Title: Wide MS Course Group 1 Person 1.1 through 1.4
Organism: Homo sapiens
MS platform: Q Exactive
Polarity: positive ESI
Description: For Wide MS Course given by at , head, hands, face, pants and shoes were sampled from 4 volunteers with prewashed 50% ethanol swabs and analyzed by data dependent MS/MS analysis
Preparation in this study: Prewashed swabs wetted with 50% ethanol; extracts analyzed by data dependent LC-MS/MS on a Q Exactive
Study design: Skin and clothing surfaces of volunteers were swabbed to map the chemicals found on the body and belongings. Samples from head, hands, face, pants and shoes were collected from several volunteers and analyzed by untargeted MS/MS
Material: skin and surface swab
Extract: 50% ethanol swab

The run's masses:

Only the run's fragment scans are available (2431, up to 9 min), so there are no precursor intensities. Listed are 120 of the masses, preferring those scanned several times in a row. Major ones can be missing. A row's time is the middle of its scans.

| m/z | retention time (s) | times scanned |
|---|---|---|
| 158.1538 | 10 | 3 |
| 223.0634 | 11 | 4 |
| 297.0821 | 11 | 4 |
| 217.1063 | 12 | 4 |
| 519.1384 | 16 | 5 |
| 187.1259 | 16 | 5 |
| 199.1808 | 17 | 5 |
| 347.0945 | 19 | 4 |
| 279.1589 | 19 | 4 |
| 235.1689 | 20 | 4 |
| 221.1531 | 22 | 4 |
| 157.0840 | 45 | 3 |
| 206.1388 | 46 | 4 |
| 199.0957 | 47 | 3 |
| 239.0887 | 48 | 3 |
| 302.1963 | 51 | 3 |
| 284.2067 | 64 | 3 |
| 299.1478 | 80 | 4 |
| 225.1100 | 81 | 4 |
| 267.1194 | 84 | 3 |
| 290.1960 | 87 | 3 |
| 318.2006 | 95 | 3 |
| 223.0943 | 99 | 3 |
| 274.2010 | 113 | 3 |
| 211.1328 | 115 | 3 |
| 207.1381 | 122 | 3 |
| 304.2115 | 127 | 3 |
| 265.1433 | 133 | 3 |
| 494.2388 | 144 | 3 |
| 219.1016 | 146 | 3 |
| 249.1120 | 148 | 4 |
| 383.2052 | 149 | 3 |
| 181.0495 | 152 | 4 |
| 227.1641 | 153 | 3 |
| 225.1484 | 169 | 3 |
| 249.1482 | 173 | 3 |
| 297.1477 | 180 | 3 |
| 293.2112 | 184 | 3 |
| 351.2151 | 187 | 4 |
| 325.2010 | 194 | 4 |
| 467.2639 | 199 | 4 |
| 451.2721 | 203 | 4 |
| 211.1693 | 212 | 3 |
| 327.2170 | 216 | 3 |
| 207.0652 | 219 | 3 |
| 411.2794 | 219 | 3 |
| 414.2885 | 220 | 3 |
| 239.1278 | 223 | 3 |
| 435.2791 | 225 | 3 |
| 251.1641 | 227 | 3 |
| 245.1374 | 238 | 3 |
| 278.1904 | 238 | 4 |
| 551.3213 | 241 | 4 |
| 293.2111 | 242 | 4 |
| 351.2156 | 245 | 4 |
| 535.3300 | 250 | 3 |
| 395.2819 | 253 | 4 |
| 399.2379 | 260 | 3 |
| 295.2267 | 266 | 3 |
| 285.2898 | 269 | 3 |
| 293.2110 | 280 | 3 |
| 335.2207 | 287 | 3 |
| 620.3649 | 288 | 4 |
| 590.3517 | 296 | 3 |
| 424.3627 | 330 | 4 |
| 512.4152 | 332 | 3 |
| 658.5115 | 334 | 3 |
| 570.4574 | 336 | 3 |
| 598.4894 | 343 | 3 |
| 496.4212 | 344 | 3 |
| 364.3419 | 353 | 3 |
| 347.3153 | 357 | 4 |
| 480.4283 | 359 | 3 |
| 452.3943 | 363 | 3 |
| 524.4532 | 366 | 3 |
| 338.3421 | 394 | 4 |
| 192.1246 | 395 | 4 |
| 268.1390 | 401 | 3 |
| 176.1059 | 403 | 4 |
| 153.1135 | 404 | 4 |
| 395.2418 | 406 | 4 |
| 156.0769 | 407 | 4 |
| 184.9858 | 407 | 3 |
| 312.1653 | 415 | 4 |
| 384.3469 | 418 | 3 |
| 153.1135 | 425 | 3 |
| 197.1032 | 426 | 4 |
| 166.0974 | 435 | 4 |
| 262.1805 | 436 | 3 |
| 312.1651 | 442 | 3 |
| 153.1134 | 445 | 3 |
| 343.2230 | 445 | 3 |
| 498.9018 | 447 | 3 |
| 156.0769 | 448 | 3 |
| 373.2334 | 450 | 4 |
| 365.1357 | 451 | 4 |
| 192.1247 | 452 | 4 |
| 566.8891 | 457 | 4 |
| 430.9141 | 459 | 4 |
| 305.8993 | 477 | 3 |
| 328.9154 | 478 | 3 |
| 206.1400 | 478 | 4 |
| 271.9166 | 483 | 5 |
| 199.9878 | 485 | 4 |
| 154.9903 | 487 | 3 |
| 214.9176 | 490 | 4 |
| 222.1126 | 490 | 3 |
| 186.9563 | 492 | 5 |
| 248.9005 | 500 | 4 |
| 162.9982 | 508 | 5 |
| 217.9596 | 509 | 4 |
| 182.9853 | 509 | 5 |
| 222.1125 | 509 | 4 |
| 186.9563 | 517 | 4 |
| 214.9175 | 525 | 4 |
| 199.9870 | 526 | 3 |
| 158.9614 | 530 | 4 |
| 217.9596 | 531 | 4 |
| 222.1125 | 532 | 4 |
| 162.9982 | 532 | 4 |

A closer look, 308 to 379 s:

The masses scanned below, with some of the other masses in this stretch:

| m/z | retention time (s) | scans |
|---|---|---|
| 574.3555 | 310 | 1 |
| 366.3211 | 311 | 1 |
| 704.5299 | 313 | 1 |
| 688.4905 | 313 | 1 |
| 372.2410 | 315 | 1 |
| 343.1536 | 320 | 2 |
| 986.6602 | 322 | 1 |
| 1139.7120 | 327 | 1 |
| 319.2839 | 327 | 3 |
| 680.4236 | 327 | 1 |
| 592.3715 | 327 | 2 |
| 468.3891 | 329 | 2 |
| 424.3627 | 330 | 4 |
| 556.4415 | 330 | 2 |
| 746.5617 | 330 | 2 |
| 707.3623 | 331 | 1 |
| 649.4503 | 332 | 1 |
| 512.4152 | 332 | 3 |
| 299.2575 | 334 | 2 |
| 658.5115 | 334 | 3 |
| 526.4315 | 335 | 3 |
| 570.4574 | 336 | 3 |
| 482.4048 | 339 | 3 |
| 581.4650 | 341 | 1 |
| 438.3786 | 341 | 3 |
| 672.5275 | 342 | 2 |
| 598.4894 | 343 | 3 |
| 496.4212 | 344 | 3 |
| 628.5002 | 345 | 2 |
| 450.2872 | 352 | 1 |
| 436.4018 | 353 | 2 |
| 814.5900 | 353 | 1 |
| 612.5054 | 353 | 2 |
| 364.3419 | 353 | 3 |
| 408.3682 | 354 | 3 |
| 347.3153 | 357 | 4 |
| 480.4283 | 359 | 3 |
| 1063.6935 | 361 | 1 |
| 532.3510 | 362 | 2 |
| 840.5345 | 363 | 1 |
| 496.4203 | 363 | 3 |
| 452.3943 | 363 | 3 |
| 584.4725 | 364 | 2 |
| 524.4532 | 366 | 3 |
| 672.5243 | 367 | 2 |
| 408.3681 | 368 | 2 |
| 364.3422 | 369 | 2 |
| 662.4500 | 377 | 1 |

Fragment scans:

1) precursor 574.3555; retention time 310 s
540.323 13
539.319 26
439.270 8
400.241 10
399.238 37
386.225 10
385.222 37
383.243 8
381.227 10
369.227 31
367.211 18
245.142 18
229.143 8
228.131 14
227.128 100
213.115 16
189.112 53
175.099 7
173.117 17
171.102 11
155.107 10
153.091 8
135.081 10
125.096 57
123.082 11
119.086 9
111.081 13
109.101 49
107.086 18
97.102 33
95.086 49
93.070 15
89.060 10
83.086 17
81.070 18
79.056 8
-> Neutral losses: H2O + NH3 to 539.319. By mass alone: 173.117 C9H17O3+, 171.102 C9H15O3+, 155.107 C9H15O2+, 135.081 C9H11O+, 125.096 C8H13O+, 119.086 C9H11+, 111.081 C7H11O+, 109.101 C8H13+, 107.086 C8H11+, 97.102 C7H13+, 95.086 C7H11+, 93.070 C7H9+, 89.060 C4H9O2+, 83.086 C6H11+, 81.070 C6H9+.

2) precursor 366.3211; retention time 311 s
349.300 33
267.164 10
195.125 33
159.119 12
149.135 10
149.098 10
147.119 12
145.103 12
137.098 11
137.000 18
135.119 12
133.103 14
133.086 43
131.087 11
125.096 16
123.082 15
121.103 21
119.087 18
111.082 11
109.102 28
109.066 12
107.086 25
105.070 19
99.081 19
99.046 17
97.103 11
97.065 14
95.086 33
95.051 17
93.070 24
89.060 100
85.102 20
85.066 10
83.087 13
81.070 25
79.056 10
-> Tentative composition C19H44NO5+.
Peak assignments: m/z 81.070 C6H9+ | m/z 85.102 C6H13+ | m/z 93.070 C7H9+ | m/z 95.086 C7H11+ | m/z 97.065 C6H9O+ | m/z 99.081 C6H11O+ | m/z 105.070 C8H9+ | m/z 107.086 C8H11+ | m/z 109.102 C8H13+ | m/z 125.096 C8H13O+

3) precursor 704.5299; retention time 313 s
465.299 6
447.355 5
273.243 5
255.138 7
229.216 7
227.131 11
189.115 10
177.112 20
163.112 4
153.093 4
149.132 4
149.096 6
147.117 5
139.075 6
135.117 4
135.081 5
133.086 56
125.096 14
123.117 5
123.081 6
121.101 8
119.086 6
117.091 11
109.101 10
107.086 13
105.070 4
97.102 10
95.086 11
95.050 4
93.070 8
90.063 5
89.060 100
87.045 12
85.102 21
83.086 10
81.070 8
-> Candidate ion formulas, none certain: C38H74NO10+ 0.77. If C38H74NO10+: peaks explained: 273.243 C16H33O3+, 255.138 C17H19O2+, 229.216 C14H29O2+, 163.112 C11H15O+, 149.132 C11H17+, 149.096 C10H13O+, 147.117 C11H15+, 139.075 C8H11O2+, 135.117 C10H15+, 135.081 C9H11O+, 125.096 C8H13O+, 123.117 C9H15+, 121.101 C9H13+, 119.086 C9H11+, 117.091 C6H13O2+, 109.101 C8H13+, 107.086 C8H11+, 105.070 C8H9+, 97.102 C7H13+, 95.086 C7H11+, 95.050 C6H7O+, 93.070 C7H9+, 87.045 C4H7O2+, 85.102 C6H13+, 83.086 C6H11+, 81.070 C6H9+.

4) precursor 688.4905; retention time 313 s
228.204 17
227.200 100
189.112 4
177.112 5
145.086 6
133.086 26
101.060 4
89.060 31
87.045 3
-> Candidate ion formulas, none certain: C37H71NO8P+ 0.71. Top candidate: [M+H]+ of C37H70NO8P. If C37H71NO8P+: fragments: 227.200 C14H27O2+, 189.112 C9H17O4+, 145.086 C7H13O3+, 101.060 C5H9O2+.

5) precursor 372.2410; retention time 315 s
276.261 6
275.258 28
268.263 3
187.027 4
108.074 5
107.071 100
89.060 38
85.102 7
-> Likely 2-(2-dodecoxyethoxy)ethyl hydrogen sulfate, CCCCCCCCCCCCOCCOCCOS(=O)(=O)O or a close isomer (C16H34O6S, [M+NH4]+).
Peak assignments: m/z 85.102 C6H13+ | m/z 89.060 C4H9O2+ | m/z 107.071 C4H11O3+ | m/z 275.258 C16H35O3+ (loss of H3NO3S)

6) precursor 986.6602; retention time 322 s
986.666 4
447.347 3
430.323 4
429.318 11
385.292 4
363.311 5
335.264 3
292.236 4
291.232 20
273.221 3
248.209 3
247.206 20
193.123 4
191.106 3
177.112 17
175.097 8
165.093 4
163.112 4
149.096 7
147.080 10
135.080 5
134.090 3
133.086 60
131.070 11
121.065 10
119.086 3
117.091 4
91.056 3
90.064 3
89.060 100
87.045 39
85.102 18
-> Tentatively CCCCCCCCCc1ccc(OCCOCCOCCOCCOCCOCCOCCOCCOCCOCCOCCOCCOCCOCCOCCOCCOCCO)cc1 (C49H92O18, [M+NH4]+).
Chance of each structure for C49H92O18 [M+NH4]+: CCCCCCCCCc1ccc(OCCOCCOCCOCCOCCOCCOCCOCCOCCOCCOCCOCCOCCOCCOCCOCCOCCO)cc1: 0.60 | not listed: 0.40
Peak assignments: m/z 85.102 C6H13+ | m/z 87.045 C4H7O2+ | m/z 89.060 C4H9O2+ | m/z 121.065 C8H9O+ | m/z 131.070 C6H11O3+ | m/z 133.086 C6H13O3+ | m/z 135.080 C9H11O+ | m/z 147.080 C10H11O+ | m/z 149.096 C10H13O+ | m/z 163.112 C11H15O+ | m/z 175.097 C8H15O4+ | m/z 177.112 C8H17O4+ | m/z 247.206 C17H27O+ | m/z 291.232 C19H31O2+ | m/z 363.311 C20H43O5+ | m/z 986.666 C49H96NO18+ (precursor)

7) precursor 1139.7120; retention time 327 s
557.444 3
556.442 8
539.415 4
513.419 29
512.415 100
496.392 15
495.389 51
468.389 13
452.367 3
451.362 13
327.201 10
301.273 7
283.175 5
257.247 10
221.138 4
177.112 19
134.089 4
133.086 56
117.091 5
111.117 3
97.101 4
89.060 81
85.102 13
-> By mass alone: 133.086 C6H13O3+, 117.091 C6H13O2+, 89.060 C4H9O2+, 85.102 C6H13+.

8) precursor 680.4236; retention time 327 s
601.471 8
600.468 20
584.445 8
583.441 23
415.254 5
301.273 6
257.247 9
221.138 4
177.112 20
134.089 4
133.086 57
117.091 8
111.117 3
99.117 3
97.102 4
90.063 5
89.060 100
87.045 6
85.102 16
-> Tentatively CCCCCCCCCCCCOCCOCCOCCOCCOCCOCCOCCOCCOCCOS(=O)(=O)O or a related isomer (C30H62O13S, [M+NH4]+). Class: Organic sulfuric acids and derivatives.
Peak assignments: m/z 85.102 C6H13+ | m/z 87.045 C4H7O2+ | m/z 89.060 C4H9O2+ | m/z 97.102 C7H13+ | m/z 117.091 C6H13O2+ | m/z 133.086 C6H13O3+ | m/z 177.112 C8H17O4+ | m/z 221.138 C10H21O5+ | m/z 257.247 C16H33O2+ | m/z 301.273 C18H37O3+ | m/z 415.254 C18H39O10+ | m/z 583.441 C30H63O10+ (loss of H3NO3S)

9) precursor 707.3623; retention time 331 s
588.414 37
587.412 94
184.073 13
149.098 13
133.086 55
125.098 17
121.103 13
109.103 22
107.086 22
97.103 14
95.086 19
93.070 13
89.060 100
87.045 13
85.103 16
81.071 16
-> Appears at about the same time as scan 8, and together they fit one molecule, C30H62O13S, as [M+NH4]+ there and [M+2Na-H]+ here. Without that clue: By mass alone: 133.086 C6H13O3+, 107.086 C8H11+, 95.086 C7H11+, 93.070 C7H9+, 89.060 C4H9O2+, 87.045 C4H7O2+, 81.071 C6H9+.

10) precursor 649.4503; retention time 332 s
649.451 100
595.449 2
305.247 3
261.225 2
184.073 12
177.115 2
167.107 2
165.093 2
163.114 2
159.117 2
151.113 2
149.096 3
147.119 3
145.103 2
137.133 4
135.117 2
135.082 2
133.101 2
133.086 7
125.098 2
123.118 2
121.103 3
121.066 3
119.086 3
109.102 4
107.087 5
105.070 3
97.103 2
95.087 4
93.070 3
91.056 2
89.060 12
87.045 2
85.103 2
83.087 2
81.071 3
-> By mass alone: 167.107 C10H15O2+, 159.117 C12H15+, 149.096 C10H13O+, 137.133 C10H17+, 135.117 C10H15+, 133.101 C10H13+, 133.086 C6H13O3+, 119.086 C9H11+, 109.102 C8H13+, 105.070 C8H9+, 93.070 C7H9+, 89.060 C4H9O2+, 81.071 C6H9+.

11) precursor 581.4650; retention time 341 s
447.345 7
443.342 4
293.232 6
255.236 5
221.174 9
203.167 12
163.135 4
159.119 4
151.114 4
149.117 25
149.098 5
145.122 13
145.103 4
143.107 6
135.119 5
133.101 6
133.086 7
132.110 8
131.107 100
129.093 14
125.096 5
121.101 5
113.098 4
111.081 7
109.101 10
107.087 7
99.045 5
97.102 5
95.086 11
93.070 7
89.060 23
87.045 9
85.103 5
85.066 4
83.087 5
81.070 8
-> By mass alone: 149.117 C7H17O3+, 145.122 C8H17O2+, 143.107 C8H15O2+, 133.101 C10H13+, 133.086 C6H13O3+, 131.107 C7H15O2+, 125.096 C8H13O+, 111.081 C7H11O+, 109.101 C8H13+, 97.102 C7H13+, 95.086 C7H11+, 93.070 C7H9+, 89.060 C4H9O2+, 87.045 C4H7O2+, 81.070 C6H9+.

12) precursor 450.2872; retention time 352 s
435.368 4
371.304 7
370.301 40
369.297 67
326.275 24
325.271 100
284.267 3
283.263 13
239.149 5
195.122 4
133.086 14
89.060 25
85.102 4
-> By mass alone: 133.086 C6H13O3+, 89.060 C4H9O2+.

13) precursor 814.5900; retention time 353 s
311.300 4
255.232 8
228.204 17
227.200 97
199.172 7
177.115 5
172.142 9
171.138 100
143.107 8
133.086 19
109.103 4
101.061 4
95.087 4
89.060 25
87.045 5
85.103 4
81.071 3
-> Likely formula C41H80O14 ([M+NH4]+, ion C41H84NO14+).
Peak assignments: m/z 89.060 C4H9O2+ | m/z 133.086 C6H13O3+ | m/z 143.107 C8H15O2+ | m/z 171.138 C10H19O2+ | m/z 227.200 C14H27O2+ | m/z 255.232 C16H31O2+

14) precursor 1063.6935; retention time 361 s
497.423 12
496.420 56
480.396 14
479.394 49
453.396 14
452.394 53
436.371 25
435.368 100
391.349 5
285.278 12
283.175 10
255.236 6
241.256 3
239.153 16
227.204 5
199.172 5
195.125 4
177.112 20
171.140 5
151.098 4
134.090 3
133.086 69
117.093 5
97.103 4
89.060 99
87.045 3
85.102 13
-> By mass alone: 133.086 C6H13O3+, 89.060 C4H9O2+, 85.102 C6H13+.

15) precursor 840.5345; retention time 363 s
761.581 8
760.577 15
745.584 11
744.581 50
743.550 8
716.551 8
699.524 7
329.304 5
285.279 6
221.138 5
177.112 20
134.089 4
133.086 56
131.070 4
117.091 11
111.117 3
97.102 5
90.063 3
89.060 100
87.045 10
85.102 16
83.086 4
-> Tentatively CCCCCCCCCCCCCCOCCOCCOCCOCCOCCOCCOCCOCCOCCOCCOCCOCCOS(=O)(=O)O or a related isomer (C38H78O16S, [M+NH4]+).
Peak assignments: m/z 85.102 C6H13+ | m/z 87.045 C4H7O2+ | m/z 89.060 C4H9O2+ | m/z 97.102 C7H13+ | m/z 117.091 C6H13O2+ | m/z 133.086 C6H13O3+ | m/z 177.112 C8H17O4+ | m/z 221.138 C10H21O5+ | m/z 285.279 C18H37O2+ | m/z 329.304 C20H41O3+ | m/z 699.524 C36H75O12+ | m/z 743.550 C38H79O13+ (loss of H3NO3S)

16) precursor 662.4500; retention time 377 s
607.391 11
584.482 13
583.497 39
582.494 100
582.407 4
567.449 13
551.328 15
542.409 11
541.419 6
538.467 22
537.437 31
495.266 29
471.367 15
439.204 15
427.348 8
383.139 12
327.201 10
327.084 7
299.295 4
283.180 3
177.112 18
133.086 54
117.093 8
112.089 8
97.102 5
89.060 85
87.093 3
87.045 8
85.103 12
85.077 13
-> Neutral losses: SO3 to 582.494. By mass alone: 133.086 C6H13O3+, 89.060 C4H9O2+, 85.077 C4H9N2+.

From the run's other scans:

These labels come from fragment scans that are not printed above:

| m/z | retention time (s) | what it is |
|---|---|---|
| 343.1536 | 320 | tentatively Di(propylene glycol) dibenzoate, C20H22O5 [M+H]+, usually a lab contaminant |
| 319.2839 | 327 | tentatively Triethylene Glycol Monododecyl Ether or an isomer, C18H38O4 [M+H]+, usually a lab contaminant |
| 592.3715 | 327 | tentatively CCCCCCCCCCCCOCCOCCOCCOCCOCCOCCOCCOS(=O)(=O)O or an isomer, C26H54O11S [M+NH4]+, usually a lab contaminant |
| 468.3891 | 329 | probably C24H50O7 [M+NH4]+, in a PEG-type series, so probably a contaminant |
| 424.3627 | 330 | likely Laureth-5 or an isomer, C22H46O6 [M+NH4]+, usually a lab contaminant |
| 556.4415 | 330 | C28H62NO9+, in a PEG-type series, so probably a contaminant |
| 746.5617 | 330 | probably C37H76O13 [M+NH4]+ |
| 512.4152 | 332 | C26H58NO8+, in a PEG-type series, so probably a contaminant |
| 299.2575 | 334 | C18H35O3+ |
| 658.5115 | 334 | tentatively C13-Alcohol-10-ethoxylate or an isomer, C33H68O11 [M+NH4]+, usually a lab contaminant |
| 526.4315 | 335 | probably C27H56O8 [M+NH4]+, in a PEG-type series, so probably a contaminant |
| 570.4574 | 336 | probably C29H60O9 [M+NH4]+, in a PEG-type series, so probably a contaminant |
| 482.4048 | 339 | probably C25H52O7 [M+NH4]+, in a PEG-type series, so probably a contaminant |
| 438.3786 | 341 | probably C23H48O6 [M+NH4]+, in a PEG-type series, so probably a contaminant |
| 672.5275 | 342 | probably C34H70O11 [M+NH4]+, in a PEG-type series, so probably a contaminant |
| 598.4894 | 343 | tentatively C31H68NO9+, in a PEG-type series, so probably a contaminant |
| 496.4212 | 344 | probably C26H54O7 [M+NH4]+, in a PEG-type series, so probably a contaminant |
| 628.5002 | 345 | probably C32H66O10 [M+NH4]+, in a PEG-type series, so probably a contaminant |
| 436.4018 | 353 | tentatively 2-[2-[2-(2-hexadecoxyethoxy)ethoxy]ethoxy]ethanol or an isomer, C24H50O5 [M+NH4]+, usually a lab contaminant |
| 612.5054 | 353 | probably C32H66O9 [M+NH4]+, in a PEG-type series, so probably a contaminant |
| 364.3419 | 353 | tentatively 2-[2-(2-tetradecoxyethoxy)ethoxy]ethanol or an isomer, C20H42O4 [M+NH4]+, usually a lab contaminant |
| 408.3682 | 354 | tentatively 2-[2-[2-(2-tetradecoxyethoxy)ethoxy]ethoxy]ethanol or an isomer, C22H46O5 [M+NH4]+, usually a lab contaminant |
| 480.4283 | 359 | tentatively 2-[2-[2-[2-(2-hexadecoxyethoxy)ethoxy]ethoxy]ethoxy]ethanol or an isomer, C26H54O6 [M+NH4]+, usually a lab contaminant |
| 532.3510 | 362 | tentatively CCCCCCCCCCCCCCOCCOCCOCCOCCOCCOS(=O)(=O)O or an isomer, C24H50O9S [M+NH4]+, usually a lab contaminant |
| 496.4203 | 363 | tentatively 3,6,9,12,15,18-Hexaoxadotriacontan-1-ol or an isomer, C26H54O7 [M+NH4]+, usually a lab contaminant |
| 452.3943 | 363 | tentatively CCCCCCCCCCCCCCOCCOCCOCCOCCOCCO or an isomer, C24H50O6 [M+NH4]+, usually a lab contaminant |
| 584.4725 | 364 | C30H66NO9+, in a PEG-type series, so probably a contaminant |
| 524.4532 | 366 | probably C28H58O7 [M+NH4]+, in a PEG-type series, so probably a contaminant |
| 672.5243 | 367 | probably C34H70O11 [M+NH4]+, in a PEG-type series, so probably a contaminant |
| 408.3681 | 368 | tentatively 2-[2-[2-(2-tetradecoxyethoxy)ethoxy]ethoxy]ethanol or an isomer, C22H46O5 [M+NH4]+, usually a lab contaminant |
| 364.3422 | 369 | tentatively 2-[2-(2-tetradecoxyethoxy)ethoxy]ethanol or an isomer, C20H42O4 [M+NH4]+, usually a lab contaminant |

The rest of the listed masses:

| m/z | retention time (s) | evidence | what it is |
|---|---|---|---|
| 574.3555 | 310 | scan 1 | unassigned |
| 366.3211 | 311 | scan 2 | tentatively C19H44NO5+ |
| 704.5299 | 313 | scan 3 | unassigned |
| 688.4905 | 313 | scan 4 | unassigned |
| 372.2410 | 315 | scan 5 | likely 2-(2-dodecoxyethoxy)ethyl hydrogen sulfate or an isomer, C16H34O6S [M+NH4]+, usually a lab contaminant |
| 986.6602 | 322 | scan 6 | tentatively CCCCCCCCCc1ccc(OCCOCCOCCOCCOCCOCCOCCOCCOCCOCCOCCOCCOCCOCCOCCOCCOCCO)cc1, C49H92O18 [M+NH4]+, usually a lab contaminant |
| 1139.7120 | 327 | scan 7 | unassigned |
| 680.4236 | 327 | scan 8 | tentatively CCCCCCCCCCCCOCCOCCOCCOCCOCCOCCOCCOCCOCCOS(=O)(=O)O or an isomer, C30H62O13S [M+NH4]+, usually a lab contaminant |
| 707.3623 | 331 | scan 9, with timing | probably [M+2Na-H]+ of the molecule that gives 680.4236 (C30H62O13S), usually a lab contaminant |
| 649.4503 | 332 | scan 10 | unassigned |
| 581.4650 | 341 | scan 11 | unassigned |
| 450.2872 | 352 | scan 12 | unassigned |
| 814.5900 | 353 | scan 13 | probably C41H80O14 [M+NH4]+ |
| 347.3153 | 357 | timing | probably [M+H]+ of the molecule that gives 364.3419 (tentatively 2-[2-(2-tetradecoxyethoxy)ethoxy]ethanol or an isomer), usually a lab contaminant |
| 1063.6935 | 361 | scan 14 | unassigned |
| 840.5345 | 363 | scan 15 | tentatively CCCCCCCCCCCCCCOCCOCCOCCOCCOCCOCCOCCOCCOCCOCCOCCOCCOS(=O)(=O)O or an isomer, C38H78O16S [M+NH4]+, usually a lab contaminant |
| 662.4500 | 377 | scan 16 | unassigned |

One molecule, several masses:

- At 327 s, 2 masses probably come from one molecule, tentatively CCCCCCCCCCCCOCCOCCOCCOCCOCCOCCOCCOCCOCCOS(=O)(=O)O or an isomer (C30H62O13S), usually a lab contaminant: 680.4236 [M+NH4]+ and 707.3623 [M+2Na-H]+.
- At 353 s, 2 masses probably come from one molecule, tentatively 2-[2-(2-tetradecoxyethoxy)ethoxy]ethanol or an isomer (C20H42O4), usually a lab contaminant: 364.3419 [M+NH4]+ and 347.3153 [M+H]+.